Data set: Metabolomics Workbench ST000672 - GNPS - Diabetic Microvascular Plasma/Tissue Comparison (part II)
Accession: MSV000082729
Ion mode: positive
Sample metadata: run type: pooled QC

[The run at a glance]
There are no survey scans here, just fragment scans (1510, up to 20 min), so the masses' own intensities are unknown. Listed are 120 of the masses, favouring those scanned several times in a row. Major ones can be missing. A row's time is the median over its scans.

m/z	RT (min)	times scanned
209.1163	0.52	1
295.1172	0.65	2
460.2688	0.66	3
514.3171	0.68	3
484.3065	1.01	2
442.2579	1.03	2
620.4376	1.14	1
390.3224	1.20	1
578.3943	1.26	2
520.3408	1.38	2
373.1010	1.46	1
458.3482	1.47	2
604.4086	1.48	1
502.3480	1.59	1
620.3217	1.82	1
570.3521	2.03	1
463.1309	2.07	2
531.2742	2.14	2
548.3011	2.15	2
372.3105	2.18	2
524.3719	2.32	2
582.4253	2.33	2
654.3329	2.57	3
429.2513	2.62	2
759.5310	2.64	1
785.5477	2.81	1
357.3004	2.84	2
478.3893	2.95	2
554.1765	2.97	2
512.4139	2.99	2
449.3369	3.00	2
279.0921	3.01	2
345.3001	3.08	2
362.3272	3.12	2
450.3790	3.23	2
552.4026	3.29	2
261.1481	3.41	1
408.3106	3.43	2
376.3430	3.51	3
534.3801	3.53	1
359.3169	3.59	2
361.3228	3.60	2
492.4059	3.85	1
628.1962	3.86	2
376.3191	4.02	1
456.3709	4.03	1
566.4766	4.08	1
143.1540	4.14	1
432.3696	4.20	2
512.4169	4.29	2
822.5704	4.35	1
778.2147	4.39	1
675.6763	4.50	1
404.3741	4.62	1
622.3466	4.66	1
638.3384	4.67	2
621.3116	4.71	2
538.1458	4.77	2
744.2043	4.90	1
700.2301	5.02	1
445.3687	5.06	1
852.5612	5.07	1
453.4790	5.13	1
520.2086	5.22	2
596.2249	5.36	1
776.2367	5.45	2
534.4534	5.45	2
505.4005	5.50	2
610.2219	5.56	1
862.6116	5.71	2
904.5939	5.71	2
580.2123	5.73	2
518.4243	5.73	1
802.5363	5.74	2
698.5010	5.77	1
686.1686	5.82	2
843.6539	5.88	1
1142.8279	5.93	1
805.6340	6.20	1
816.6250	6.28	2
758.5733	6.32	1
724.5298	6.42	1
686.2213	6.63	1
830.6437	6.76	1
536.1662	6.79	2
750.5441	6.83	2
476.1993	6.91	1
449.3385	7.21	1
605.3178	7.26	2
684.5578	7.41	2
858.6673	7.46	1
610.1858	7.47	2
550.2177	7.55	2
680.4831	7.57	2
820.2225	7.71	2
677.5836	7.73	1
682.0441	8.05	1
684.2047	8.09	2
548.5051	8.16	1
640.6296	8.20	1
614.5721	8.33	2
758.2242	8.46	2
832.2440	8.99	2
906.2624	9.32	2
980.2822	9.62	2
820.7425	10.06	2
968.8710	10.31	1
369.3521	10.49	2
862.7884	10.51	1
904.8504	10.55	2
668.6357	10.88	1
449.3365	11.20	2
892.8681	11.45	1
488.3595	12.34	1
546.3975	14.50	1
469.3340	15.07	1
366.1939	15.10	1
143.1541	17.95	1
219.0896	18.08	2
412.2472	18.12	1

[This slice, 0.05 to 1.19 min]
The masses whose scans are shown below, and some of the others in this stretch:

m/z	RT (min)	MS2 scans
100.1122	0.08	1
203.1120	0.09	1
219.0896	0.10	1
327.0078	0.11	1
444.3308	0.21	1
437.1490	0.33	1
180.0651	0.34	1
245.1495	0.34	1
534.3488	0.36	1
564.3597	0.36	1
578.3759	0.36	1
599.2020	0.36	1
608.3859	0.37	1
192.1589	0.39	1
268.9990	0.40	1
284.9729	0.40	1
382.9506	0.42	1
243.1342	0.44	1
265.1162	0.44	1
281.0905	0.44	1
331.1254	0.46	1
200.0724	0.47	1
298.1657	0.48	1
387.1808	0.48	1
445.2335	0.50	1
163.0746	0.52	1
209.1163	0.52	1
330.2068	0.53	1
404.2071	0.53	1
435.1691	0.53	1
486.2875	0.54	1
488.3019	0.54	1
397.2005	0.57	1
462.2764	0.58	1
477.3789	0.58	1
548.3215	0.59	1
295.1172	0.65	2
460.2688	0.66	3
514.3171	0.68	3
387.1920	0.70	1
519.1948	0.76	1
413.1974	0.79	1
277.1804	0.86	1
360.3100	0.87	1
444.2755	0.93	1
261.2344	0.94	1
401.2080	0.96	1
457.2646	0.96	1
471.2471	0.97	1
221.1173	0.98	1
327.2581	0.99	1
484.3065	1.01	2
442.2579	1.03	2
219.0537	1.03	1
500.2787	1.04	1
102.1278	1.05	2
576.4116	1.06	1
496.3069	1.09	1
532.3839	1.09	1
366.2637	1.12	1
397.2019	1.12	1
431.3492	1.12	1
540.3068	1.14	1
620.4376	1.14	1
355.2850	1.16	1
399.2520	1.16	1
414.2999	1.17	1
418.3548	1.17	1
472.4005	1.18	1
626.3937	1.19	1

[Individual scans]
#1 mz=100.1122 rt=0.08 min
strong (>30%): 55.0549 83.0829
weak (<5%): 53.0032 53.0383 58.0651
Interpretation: Precursor loses C2H7N to 55.0549. Low-mass fragments fit 55.0549 C4H7+.

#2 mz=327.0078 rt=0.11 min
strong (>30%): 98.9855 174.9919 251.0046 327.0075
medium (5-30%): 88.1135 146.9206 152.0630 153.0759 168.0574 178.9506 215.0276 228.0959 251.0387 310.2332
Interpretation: Tentative composition C9H19Cl3O4P+. This scan alone may not settle the call.

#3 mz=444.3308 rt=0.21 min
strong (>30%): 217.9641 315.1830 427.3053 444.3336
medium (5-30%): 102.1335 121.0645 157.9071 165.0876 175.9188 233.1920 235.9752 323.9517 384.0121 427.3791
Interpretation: Likely CC(C)(C)CC(C)(C)c1ccc(OCCOCCOCCOCCOCCO)cc1 (C24H42O6, [M+NH4]+).

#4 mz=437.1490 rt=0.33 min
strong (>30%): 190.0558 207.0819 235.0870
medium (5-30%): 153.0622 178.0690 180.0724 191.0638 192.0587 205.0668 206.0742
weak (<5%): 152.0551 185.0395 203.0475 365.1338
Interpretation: Likely Losartan carboxylic acid, CCCCc1nc(Cl)c(C(=O)O)n1Cc1ccc(-c2ccccc2-c2nn[nH]n2)cc1 (C22H21ClN6O2, [M+H]+). Likely class: Benzene and substituted derivatives. This scan alone may not settle the call.
Fragment ions:
- 190.0558 = C12H11Cl+•
- 191.0638 = C12H12Cl+
- 205.0668 = C15H9O+
- 206.0742 = C12H13ClN+
- 207.0819 = C15H11O+
- 235.0870 = C15H11N2O+
Ranked candidates for C22H21ClN6O2 [M+H]+:
- Losartan carboxylic acid, CCCCc1nc(Cl)c(C(=O)O)n1Cc1ccc(-c2ccccc2-c2nn[nH]n2)cc1, p=87%
- other, p=13%

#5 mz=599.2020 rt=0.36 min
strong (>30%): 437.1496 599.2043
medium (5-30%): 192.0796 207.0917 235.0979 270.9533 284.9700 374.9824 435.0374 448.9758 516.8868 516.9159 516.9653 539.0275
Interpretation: Tentative composition C28H32ClN6O7+.
Fragment ions:
- 192.0796 = C8H15ClNO2+
- 599.2043 = precursor

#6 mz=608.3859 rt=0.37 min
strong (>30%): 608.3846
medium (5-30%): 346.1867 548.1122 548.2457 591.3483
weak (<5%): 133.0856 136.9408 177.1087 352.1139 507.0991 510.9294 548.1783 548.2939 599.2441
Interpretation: Composition C26H58NO14+; not identified further. This scan alone may not settle the call.

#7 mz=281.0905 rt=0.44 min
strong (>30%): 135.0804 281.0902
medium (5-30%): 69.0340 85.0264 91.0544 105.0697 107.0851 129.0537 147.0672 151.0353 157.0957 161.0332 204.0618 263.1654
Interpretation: Tentative composition C11H18KN2O4+. This ion alone may not settle the call.
Fragment ions:
- 69.0340 = C4H5O+
- 91.0544 = C7H7+
- 105.0697 = C8H9+
- 107.0851 = C8H11+
- 135.0804 = C9H11O+
- 161.0332 = C3H10KN2O3+
- 281.0902 = precursor

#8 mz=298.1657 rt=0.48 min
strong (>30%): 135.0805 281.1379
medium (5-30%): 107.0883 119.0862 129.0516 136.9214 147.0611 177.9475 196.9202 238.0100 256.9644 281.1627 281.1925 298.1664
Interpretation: Ranked ion formulas (unconfirmed): C15H24NO5+ 0.81. If right, neutral C15H20O5, [M+NH4]+. Assuming C15H24NO5+: assigned ions: 281.1379 C15H21O5+, 135.0805 C9H11O+, 119.0862 C9H11+.

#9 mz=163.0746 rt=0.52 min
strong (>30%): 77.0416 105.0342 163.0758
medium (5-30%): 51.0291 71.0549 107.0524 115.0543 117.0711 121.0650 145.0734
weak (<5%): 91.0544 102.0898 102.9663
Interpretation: Tentative composition C10H11O2+. May be an in-source fragment.
Fragment ions:
- 105.0342 = C7H5O+ (loss of C3H6O)
- 115.0543 = C9H7+ (loss of CH4O2)
- 117.0711 = C9H9+ (loss of CH2O2)
- 121.0650 = C8H9O+ (loss of C2H2O)
- 163.0758 = precursor

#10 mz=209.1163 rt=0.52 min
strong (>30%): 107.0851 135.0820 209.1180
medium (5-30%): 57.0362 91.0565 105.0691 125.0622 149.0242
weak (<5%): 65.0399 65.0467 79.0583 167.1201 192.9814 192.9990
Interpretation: Low-mass fragments fit 135.0820 C9H11O+. Ranked ion formulas (unconfirmed): C12H17O3+ 0.27.

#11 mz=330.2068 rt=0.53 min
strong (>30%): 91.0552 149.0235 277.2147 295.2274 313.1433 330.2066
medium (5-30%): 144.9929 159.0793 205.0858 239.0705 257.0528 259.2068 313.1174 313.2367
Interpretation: Low-mass fragments fit 91.0552 C7H7+. Possible markers: 91.0552 (benzyl or tropylium).

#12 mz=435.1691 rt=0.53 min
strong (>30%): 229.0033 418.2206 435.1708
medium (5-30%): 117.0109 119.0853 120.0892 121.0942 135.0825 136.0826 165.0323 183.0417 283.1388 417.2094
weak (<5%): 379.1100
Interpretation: Tentative composition C19H33O7P2+.

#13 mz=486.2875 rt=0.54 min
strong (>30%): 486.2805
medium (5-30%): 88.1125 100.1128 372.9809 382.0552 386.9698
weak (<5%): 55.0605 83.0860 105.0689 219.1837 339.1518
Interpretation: Low-mass fragments fit 100.1128 C6H14N+, 88.1125 C5H14N+, 83.0860 C6H11+.

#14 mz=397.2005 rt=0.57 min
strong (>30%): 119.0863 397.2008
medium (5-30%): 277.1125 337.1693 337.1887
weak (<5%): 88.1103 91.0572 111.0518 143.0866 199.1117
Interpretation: Tentative composition C22H30NaO5+.
Fragment ions:
- 119.0863 = C9H11+
- 143.0866 = C11H11+
- 397.2008 = precursor

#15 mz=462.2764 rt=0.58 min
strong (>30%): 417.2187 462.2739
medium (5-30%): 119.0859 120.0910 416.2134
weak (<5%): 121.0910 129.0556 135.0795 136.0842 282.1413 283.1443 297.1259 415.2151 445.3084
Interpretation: Precursor loses C2H7N to 417.2187. Low-mass fragments fit 119.0859 C9H11+. Ranked ion formulas (unconfirmed): C28H36N3O3+ 0.29.

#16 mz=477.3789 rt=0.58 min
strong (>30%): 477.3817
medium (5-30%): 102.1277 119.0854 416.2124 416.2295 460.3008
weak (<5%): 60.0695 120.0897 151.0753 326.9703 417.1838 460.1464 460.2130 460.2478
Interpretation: Low-mass fragments fit 119.0854 C9H11+, 102.1277 C6H16N+.

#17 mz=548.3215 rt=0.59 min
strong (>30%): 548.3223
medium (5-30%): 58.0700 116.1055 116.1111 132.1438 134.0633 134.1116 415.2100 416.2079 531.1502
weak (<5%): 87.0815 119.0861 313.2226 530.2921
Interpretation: Low-mass fragments fit 119.0861 C9H11+, 87.0815 C5H11O+.

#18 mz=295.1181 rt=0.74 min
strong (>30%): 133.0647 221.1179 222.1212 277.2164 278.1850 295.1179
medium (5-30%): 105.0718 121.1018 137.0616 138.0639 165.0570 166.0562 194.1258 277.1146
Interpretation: Precursor loses C2H2O3 to 221.1179, C6H10O5 to 133.0647. Low-mass fragments fit 121.1018 C9H13+.

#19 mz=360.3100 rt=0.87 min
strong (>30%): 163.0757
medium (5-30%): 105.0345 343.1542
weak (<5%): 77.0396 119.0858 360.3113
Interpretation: Ranked ion formulas (unconfirmed): C20H42NO4+ 0.46.

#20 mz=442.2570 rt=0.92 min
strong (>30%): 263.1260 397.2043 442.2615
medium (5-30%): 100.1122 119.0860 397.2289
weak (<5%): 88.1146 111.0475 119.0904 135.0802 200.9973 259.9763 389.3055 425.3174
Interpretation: Low-mass fragments fit 119.0860 C9H11+, 100.1122 C6H14N+.

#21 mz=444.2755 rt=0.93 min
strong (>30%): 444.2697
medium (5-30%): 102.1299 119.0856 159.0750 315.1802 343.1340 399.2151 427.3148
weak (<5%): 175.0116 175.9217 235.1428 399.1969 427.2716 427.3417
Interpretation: Low-mass fragments fit 119.0856 C9H11+.

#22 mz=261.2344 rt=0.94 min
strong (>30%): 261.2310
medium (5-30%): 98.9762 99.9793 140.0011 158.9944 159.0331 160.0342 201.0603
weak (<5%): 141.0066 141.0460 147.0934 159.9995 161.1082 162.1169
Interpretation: Low-mass fragments fit 161.1082 C10H13N2+.

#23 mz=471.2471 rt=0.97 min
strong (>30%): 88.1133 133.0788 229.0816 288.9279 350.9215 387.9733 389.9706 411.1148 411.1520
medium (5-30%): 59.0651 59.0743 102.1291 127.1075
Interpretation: Low-mass fragments fit 102.1291 C6H16N+, 88.1133 C5H14N+.

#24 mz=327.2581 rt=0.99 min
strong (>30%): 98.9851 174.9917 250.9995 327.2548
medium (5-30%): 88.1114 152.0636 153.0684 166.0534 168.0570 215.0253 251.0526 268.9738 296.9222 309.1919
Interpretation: Not annotated.

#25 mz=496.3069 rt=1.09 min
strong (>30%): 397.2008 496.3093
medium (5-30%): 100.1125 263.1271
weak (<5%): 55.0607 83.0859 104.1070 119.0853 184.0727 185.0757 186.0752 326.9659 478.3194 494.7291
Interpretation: Low-mass fragments fit 100.1125 C6H14N+, 83.0859 C6H11+.

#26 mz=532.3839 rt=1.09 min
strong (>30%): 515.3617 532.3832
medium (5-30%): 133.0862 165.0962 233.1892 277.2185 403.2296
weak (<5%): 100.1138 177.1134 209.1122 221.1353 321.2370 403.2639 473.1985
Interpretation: Likely formula C28H50O8 ([M+NH4]+, ion C28H54NO8+). This scan alone may not settle the call.
Fragment ions:
- 277.2185 = C18H29O2+
- 515.3617 = C28H51O8+ (loss of NH3)
- 532.3832 = precursor
Ranked candidates for C28H50O8 [M+NH4]+:
- CC(C)(C)CC(C)(C)c1ccc(OCCOCCOCCOCCOCCOCCOCCO)cc1, p=50%
- CCCCCC(C)(C)c1ccc(OCCOCCOCCOCCOCCOCCOCCO)cc1, p=4%
- other, p=46%

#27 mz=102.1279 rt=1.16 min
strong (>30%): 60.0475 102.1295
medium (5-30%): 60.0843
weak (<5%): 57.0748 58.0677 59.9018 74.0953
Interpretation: Tentative composition C6H16N+.

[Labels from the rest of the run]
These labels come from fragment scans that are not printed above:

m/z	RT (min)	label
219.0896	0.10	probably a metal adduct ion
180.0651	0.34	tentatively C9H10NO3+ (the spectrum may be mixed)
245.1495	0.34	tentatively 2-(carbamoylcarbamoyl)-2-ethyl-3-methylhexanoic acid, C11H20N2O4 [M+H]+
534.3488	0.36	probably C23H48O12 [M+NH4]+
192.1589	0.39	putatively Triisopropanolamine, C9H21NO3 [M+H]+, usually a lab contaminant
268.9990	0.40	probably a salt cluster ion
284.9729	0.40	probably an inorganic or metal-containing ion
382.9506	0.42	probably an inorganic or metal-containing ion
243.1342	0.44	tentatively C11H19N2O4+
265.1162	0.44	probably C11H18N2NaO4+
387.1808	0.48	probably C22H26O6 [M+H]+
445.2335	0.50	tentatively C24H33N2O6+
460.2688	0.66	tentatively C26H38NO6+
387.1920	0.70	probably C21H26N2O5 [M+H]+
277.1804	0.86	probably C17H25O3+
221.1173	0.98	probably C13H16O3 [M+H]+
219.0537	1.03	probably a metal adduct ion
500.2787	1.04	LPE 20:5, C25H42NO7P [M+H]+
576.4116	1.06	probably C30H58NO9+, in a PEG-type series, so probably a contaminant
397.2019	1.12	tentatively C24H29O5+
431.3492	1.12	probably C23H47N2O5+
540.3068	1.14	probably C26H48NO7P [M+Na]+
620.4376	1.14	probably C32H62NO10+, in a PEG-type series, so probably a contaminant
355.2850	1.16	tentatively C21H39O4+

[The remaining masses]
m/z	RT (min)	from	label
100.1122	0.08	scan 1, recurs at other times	unlabelled (perhaps background, or a peak's tail)
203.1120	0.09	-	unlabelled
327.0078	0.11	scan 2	tentatively C9H19Cl3O4P+
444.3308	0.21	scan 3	likely CC(C)(C)CC(C)(C)c1ccc(OCCOCCOCCOCCOCCO)cc1, C24H42O6 [M+NH4]+, usually a lab contaminant
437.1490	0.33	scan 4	likely Losartan carboxylic acid, C22H21ClN6O2 [M+H]+
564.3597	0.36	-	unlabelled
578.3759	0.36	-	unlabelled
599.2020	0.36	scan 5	tentatively C28H32ClN6O7+
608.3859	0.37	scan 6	probably C26H58NO14+
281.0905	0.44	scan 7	tentatively C11H18KN2O4+
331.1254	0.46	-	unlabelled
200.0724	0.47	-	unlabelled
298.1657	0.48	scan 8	unlabelled
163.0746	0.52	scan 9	tentatively C10H11O2+
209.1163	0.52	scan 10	unlabelled
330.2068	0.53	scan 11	unlabelled
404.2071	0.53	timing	probably [M+NH4]+ of the molecule that gives 387.1808 (C22H26O6)
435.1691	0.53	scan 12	tentatively C19H33O7P2+
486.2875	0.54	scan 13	unlabelled
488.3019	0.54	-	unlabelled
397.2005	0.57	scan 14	tentatively C22H30NaO5+
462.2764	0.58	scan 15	unlabelled
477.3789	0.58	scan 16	unlabelled
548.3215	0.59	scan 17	unlabelled
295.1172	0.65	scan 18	unlabelled
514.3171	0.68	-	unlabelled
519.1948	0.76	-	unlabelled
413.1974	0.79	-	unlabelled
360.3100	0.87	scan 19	unlabelled
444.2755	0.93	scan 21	unlabelled
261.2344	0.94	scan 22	unlabelled
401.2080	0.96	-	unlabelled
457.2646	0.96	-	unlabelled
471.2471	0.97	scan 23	unlabelled
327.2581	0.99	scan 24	unlabelled
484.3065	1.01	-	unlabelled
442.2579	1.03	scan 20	unlabelled
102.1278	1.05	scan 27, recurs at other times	tentatively C6H16N+ (perhaps background, or a peak's tail)
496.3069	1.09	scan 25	unlabelled
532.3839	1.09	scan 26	probably C28H50O8 [M+NH4]+, in a PEG-type series, so probably a contaminant
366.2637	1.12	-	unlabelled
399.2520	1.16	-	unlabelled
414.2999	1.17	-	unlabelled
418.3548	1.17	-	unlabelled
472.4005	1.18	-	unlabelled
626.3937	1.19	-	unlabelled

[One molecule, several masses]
- At 0.48 min, 2 masses probably come from one molecule, C22H26O6: 387.1808 [M+H]+ and 404.2071 [M+NH4]+.